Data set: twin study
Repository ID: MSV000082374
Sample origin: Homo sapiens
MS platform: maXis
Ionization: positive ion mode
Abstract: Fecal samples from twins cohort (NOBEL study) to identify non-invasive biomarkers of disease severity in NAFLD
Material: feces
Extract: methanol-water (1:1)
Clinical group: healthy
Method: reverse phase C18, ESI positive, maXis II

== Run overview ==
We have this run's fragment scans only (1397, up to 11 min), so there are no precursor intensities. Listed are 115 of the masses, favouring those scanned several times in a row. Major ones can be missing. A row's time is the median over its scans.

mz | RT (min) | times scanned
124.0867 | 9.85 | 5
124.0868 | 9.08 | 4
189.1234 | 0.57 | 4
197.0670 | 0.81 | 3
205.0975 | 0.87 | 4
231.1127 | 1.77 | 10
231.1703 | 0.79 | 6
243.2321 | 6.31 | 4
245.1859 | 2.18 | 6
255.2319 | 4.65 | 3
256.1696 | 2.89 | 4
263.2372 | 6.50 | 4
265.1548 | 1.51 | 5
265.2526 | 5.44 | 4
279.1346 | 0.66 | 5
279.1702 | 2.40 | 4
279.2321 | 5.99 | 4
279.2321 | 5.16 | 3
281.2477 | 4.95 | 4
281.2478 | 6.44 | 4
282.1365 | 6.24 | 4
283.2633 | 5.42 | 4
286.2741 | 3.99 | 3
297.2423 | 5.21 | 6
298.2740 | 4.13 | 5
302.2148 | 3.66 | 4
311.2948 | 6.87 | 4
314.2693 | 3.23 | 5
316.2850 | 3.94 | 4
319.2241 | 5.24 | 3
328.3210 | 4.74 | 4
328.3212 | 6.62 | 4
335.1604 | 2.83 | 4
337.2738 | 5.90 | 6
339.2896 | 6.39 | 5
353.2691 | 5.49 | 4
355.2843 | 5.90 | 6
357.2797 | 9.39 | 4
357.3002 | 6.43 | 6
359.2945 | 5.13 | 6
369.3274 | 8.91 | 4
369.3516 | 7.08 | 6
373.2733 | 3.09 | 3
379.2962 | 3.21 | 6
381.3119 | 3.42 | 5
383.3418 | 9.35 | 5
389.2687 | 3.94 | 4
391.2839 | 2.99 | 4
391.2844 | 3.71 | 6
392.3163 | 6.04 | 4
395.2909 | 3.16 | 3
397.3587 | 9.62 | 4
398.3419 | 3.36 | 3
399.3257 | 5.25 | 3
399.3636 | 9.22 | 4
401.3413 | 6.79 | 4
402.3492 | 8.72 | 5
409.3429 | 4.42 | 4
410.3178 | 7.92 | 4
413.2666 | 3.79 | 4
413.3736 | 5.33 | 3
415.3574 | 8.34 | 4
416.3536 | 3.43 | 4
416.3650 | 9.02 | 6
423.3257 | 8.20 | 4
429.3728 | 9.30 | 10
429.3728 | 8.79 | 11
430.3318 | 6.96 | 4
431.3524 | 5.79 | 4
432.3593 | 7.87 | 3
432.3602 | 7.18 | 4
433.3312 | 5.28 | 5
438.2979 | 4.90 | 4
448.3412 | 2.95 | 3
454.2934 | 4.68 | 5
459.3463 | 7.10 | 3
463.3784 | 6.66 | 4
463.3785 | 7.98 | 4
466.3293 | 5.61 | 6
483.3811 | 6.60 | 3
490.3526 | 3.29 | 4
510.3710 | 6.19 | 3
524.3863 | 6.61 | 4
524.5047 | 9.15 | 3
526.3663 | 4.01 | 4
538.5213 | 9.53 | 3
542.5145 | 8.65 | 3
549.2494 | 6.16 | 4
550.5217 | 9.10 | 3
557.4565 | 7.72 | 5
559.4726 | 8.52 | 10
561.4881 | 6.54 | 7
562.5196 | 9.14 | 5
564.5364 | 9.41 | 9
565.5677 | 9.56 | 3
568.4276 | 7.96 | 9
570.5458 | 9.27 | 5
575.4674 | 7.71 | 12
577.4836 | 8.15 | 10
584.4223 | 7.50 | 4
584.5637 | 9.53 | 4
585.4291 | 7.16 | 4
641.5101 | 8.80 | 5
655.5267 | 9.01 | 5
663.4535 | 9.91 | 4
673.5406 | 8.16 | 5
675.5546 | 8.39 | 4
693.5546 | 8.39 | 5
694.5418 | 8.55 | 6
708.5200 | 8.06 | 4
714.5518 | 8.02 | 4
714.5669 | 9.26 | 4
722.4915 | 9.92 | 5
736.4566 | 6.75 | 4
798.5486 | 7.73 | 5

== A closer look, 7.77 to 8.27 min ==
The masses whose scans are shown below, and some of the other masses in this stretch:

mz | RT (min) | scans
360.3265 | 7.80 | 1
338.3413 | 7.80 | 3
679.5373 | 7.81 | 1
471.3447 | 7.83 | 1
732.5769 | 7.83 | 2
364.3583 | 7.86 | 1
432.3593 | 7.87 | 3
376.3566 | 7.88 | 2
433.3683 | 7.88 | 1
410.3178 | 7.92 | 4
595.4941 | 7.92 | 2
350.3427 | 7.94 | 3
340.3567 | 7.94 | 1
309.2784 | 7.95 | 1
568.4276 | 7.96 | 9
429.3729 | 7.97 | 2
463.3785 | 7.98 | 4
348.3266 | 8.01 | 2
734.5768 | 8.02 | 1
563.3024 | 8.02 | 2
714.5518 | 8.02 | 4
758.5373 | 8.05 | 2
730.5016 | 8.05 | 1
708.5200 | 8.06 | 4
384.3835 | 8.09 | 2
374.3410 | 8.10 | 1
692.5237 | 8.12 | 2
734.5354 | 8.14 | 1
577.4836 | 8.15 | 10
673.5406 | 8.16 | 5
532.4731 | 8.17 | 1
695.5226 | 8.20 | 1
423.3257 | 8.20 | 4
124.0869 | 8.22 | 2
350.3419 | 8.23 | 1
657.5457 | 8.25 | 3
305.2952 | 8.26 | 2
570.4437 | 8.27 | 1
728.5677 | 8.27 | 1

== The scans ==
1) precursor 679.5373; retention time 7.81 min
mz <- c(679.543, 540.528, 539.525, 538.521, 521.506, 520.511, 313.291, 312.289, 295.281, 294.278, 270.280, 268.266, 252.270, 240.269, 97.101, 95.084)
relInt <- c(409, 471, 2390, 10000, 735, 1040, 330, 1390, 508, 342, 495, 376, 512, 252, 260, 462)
C36H76N2O7P+; most likely C36H75N2O7P as [M+H]+. No structure assigned. (p = 0.93). Likely class: Organic phosphoric acids and derivatives.
Assigned peaks: 270.280 C17H36NO+ | 312.289 C19H38NO2+ | 520.511 C34H66NO2+ | 521.506 C33H65N2O2+ | 538.521 C34H68NO3+ | 679.543 C36H76N2O7P+ precursor

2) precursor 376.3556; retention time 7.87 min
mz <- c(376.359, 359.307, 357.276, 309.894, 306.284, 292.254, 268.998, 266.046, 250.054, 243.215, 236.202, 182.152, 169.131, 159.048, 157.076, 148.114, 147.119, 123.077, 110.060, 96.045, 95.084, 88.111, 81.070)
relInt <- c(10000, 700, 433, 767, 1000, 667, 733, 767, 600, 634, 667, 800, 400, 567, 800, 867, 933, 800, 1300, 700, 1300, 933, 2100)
Low-mass fragments fit 157.076 C10H9N2+, 110.060 C6H8NO+, 81.070 C6H9+.

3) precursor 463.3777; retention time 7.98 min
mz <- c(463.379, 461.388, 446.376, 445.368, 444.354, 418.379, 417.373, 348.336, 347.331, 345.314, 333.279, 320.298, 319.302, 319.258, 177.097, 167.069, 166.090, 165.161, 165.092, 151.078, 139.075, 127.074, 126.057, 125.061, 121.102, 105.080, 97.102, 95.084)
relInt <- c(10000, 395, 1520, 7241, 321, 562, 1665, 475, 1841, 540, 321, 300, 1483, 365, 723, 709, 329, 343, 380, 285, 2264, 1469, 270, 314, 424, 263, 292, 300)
Composition C29H51O4+; not identified further. (p = 0.95).
Assigned peaks: 97.102 C7H13+ | 121.102 C9H13+ | 125.061 C7H9O2+ | 139.075 C8H11O2+ | 165.092 C10H13O2+ | 333.279 C22H37O2+ | 345.314 C24H41O+ | 347.331 C24H43O+ | 417.373 C28H49O2+ loss of CH2O2 | 445.368 C29H49O3+ loss of H2O | 446.376 C29H50O3+• | 463.379 C29H51O4+ precursor

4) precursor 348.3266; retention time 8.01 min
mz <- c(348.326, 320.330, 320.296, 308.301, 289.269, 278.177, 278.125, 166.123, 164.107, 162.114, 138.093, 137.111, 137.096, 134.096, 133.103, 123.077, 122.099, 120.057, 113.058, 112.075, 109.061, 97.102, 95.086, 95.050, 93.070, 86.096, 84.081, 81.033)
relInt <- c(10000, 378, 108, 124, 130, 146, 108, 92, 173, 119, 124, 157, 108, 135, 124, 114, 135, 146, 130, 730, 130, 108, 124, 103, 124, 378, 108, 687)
Composition C23H42NO+; not identified further. (p = 0.94).
Assigned peaks: 81.033 C5H5O+ | 84.081 C5H10N+ | 86.096 C5H12N+ | 93.070 C7H9+ | 95.086 C7H11+ | 112.075 C6H10NO+ | 120.057 C8H8O+• | 134.096 C9H12N+ | 137.096 C9H13O+ | 164.107 C10H14NO+ | 166.123 C10H16NO+ | 320.296 C21H38NO+ loss of C2H4 | 320.330 C22H42N+ loss of CO | 348.326 C23H42NO+ precursor

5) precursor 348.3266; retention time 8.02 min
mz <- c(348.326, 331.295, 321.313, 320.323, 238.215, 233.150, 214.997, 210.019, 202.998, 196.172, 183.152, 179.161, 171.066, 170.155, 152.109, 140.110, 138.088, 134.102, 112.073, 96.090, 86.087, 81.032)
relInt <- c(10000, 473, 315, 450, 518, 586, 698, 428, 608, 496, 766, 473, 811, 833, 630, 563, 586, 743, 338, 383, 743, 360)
Best ion formula, uncertain: C23H42NO+.

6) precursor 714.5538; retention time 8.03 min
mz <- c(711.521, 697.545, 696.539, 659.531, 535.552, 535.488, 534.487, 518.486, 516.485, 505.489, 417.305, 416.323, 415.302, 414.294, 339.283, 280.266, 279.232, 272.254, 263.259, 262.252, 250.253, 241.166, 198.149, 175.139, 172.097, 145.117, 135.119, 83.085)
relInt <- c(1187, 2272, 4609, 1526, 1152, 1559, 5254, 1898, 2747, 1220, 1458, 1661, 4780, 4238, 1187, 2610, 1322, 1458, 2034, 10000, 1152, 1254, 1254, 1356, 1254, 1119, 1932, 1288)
Best ion formula, uncertain: C40H76NO9+.

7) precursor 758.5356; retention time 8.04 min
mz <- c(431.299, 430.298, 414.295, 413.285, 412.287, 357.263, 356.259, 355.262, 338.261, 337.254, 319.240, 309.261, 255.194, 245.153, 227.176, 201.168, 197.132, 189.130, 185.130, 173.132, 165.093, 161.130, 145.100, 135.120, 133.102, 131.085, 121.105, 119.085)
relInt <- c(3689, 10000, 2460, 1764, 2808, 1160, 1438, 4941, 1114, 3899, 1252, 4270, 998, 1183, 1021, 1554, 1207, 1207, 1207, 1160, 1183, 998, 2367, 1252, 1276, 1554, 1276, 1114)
Low-mass fragments fit 173.132 C13H17+.

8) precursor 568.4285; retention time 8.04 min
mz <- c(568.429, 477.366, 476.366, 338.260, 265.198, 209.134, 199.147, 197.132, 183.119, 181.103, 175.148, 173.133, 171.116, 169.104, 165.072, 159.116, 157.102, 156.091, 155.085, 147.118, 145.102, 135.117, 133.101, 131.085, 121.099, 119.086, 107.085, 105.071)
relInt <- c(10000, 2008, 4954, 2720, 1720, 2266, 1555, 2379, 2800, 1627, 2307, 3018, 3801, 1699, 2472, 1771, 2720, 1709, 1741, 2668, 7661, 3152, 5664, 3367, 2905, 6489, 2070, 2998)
Precursor loses C3H9NO2 to 477.366. Low-mass fragments fit 173.133 C13H17+, 171.116 C13H15+, 159.116 C12H15+, 157.102 C12H13+, 145.102 C11H13+, 135.117 C10H15+, 133.101 C10H13+, 131.085 C10H11+, 119.086 C9H11+, 107.085 C8H11+.

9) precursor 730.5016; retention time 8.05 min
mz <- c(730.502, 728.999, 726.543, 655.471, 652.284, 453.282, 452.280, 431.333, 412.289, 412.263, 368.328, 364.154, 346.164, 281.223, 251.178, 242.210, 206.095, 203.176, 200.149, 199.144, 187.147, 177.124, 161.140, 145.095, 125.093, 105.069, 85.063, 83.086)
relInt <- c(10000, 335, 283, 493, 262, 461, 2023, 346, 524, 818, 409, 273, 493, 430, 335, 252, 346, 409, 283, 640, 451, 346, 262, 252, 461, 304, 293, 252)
Precursor loses C2H5NO2 to 655.471. Low-mass fragments fit 161.140 C6H17N4O+, 105.069 C8H9+, 83.086 C6H11+.

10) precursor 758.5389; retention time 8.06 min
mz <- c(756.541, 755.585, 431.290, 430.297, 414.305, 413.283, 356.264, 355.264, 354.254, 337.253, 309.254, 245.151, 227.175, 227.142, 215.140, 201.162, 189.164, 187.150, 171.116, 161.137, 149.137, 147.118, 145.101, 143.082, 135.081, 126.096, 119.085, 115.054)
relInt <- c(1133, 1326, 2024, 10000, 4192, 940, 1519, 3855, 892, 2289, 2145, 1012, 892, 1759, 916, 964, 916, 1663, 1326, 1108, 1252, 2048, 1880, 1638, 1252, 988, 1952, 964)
Low-mass fragments fit 171.116 C13H15+, 145.101 C11H13+, 135.081 C9H11O+, 119.085 C9H11+, 115.054 C9H7+.

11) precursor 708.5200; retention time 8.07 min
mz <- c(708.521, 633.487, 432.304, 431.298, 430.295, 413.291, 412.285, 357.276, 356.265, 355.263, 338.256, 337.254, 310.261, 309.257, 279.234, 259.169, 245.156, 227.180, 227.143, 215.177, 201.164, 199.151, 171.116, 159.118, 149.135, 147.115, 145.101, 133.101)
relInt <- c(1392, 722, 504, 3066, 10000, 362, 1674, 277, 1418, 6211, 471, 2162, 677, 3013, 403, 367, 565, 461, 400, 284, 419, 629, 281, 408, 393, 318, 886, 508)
Low-mass fragments fit 145.101 C11H13+, 133.101 C10H13+.

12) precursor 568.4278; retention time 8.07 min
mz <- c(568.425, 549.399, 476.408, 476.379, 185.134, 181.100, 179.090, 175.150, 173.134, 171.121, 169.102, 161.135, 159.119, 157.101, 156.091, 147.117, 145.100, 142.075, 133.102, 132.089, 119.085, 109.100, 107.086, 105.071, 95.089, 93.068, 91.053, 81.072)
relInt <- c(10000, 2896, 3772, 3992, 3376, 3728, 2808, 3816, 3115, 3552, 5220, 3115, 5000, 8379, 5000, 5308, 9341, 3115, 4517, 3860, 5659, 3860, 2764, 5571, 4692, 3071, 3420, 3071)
Low-mass fragments fit 169.102 C13H13+, 157.101 C12H13+, 147.117 C11H15+, 133.102 C10H13+, 107.086 C8H11+.

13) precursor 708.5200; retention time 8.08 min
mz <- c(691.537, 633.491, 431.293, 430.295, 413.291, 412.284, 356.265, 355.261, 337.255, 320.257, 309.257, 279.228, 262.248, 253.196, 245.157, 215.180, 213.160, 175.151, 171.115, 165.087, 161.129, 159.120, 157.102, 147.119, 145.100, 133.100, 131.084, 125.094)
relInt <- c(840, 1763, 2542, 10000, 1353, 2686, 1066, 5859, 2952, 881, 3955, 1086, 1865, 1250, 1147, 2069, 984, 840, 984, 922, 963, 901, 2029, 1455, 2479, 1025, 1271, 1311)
Low-mass fragments fit 157.102 C12H13+.

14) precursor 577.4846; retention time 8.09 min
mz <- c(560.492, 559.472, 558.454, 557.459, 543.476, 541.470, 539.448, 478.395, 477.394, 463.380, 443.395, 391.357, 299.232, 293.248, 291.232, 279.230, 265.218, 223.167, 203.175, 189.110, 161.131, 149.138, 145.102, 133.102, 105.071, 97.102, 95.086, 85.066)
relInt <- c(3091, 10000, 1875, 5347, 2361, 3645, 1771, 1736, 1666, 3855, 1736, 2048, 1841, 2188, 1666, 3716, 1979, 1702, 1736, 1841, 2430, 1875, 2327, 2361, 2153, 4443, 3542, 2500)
Composition C36H65O5+; not identified further. This scan alone may not settle the call.

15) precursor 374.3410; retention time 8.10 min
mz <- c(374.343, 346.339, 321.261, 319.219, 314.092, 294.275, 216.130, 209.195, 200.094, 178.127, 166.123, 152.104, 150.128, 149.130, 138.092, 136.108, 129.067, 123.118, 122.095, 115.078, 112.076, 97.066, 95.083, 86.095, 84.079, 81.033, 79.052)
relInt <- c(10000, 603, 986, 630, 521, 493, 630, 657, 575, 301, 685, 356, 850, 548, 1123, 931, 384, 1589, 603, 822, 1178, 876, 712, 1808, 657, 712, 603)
Low-mass fragments fit 166.123 C10H16NO+, 150.128 C10H16N+, 112.076 C6H10NO+, 81.033 C5H5O+.

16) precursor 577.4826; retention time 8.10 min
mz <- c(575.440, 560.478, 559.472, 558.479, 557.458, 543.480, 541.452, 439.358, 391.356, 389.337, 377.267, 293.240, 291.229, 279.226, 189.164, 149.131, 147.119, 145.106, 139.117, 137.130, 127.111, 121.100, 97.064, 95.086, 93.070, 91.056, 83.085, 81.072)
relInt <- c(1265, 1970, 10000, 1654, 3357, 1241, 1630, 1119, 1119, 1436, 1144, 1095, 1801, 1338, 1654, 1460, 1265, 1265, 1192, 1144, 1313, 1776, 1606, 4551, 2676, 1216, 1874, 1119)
Composition C36H65O5+; not identified further.

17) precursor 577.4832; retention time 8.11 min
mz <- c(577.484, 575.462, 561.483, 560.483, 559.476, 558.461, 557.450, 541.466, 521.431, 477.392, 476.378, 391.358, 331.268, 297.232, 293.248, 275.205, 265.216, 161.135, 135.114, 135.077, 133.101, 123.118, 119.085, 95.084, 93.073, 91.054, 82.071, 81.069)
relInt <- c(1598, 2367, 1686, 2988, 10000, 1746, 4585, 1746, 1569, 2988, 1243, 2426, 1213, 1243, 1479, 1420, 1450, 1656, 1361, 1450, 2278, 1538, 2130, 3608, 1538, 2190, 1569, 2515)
Best ion formula, uncertain: C36H65O5+.

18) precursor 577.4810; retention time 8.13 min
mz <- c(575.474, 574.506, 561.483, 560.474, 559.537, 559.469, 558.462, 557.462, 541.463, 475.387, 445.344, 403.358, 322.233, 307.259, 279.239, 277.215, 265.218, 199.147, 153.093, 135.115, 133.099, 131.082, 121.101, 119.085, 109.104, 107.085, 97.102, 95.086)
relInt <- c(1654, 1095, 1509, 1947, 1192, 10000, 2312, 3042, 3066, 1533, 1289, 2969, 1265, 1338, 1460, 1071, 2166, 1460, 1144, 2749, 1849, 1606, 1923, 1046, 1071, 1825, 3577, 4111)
Best ion formula, uncertain: C36H65O5+. This scan alone may not settle the call.

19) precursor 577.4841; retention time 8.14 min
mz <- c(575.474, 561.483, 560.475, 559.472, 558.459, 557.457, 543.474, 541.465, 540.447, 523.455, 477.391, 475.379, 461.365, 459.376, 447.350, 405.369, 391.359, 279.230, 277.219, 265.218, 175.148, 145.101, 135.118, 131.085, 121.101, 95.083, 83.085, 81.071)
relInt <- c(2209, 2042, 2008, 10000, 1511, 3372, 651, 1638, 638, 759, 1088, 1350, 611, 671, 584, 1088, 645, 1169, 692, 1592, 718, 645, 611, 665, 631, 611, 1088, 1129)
Composition C36H65O5+; not identified further. This scan alone may not settle the call.

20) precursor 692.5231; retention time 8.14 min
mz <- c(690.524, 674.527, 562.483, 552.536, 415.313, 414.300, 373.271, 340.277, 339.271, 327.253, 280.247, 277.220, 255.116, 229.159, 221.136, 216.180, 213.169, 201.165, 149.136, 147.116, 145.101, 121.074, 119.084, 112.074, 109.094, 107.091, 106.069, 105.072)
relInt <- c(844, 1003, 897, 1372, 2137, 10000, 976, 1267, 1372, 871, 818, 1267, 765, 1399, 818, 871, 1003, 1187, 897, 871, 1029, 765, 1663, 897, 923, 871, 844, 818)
Low-mass fragments fit 145.101 C11H13+.

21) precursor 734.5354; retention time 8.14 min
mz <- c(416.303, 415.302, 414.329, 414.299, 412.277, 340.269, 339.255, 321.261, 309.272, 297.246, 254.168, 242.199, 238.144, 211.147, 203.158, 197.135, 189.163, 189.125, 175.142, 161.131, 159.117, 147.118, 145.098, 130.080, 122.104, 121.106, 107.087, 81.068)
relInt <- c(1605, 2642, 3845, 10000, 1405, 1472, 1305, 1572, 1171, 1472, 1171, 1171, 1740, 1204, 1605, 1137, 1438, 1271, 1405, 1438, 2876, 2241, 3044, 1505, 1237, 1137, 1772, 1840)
Best ion formula, uncertain: C46H72NO6+.

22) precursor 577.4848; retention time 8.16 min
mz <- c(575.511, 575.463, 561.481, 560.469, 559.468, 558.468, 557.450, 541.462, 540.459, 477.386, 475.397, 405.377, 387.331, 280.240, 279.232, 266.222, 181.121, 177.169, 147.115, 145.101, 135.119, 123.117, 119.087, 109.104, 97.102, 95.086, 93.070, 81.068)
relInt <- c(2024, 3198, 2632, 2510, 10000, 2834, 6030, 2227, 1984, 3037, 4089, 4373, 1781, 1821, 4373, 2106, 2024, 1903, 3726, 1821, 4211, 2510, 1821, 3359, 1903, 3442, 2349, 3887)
Best ion formula, uncertain: C36H65O5+. This scan alone may not settle the call.

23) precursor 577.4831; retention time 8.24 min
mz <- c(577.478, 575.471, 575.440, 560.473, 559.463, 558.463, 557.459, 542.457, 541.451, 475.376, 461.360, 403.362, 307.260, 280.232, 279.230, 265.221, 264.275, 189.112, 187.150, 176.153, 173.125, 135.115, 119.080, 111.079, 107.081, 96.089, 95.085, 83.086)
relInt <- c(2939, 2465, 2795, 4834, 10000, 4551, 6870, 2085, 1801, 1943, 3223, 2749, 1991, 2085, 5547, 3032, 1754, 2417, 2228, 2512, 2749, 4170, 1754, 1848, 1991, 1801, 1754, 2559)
Composition C36H65O5+; not identified further. This scan alone may not settle the call. Some main peaks are unassigned, so the spectrum may be mixed.

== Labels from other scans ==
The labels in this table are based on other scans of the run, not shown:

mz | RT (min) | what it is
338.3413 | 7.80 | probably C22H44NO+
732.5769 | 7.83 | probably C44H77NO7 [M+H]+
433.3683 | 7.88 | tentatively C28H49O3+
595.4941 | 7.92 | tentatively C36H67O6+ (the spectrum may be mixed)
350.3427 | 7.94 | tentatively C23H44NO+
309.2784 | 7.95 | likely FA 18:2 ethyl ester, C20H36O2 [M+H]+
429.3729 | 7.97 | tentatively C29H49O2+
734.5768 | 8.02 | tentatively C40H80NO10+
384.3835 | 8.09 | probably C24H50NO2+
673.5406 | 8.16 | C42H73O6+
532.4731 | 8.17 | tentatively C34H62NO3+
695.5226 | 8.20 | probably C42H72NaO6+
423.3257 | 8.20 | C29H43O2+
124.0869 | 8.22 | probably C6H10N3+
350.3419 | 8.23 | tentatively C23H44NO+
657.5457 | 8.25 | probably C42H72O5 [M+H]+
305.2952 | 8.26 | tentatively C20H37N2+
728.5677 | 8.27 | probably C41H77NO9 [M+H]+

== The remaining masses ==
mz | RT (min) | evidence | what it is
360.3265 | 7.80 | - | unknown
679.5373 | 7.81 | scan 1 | probably C36H75N2O7P [M+H]+
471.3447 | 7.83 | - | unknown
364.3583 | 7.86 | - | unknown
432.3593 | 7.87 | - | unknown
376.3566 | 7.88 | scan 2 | unknown
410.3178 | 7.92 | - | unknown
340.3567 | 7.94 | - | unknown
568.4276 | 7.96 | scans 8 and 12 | unknown
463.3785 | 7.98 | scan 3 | C29H51O4+
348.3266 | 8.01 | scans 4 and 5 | C23H42NO+
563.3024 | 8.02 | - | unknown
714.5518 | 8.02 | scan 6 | tentatively C40H76NO9+
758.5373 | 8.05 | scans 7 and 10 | unknown
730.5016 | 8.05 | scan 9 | unknown
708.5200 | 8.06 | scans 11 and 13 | unknown
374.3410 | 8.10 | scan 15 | unknown
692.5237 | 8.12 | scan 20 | unknown
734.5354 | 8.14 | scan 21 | tentatively C46H72NO6+
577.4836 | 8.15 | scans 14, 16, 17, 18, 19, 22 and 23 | probably C36H65O5+
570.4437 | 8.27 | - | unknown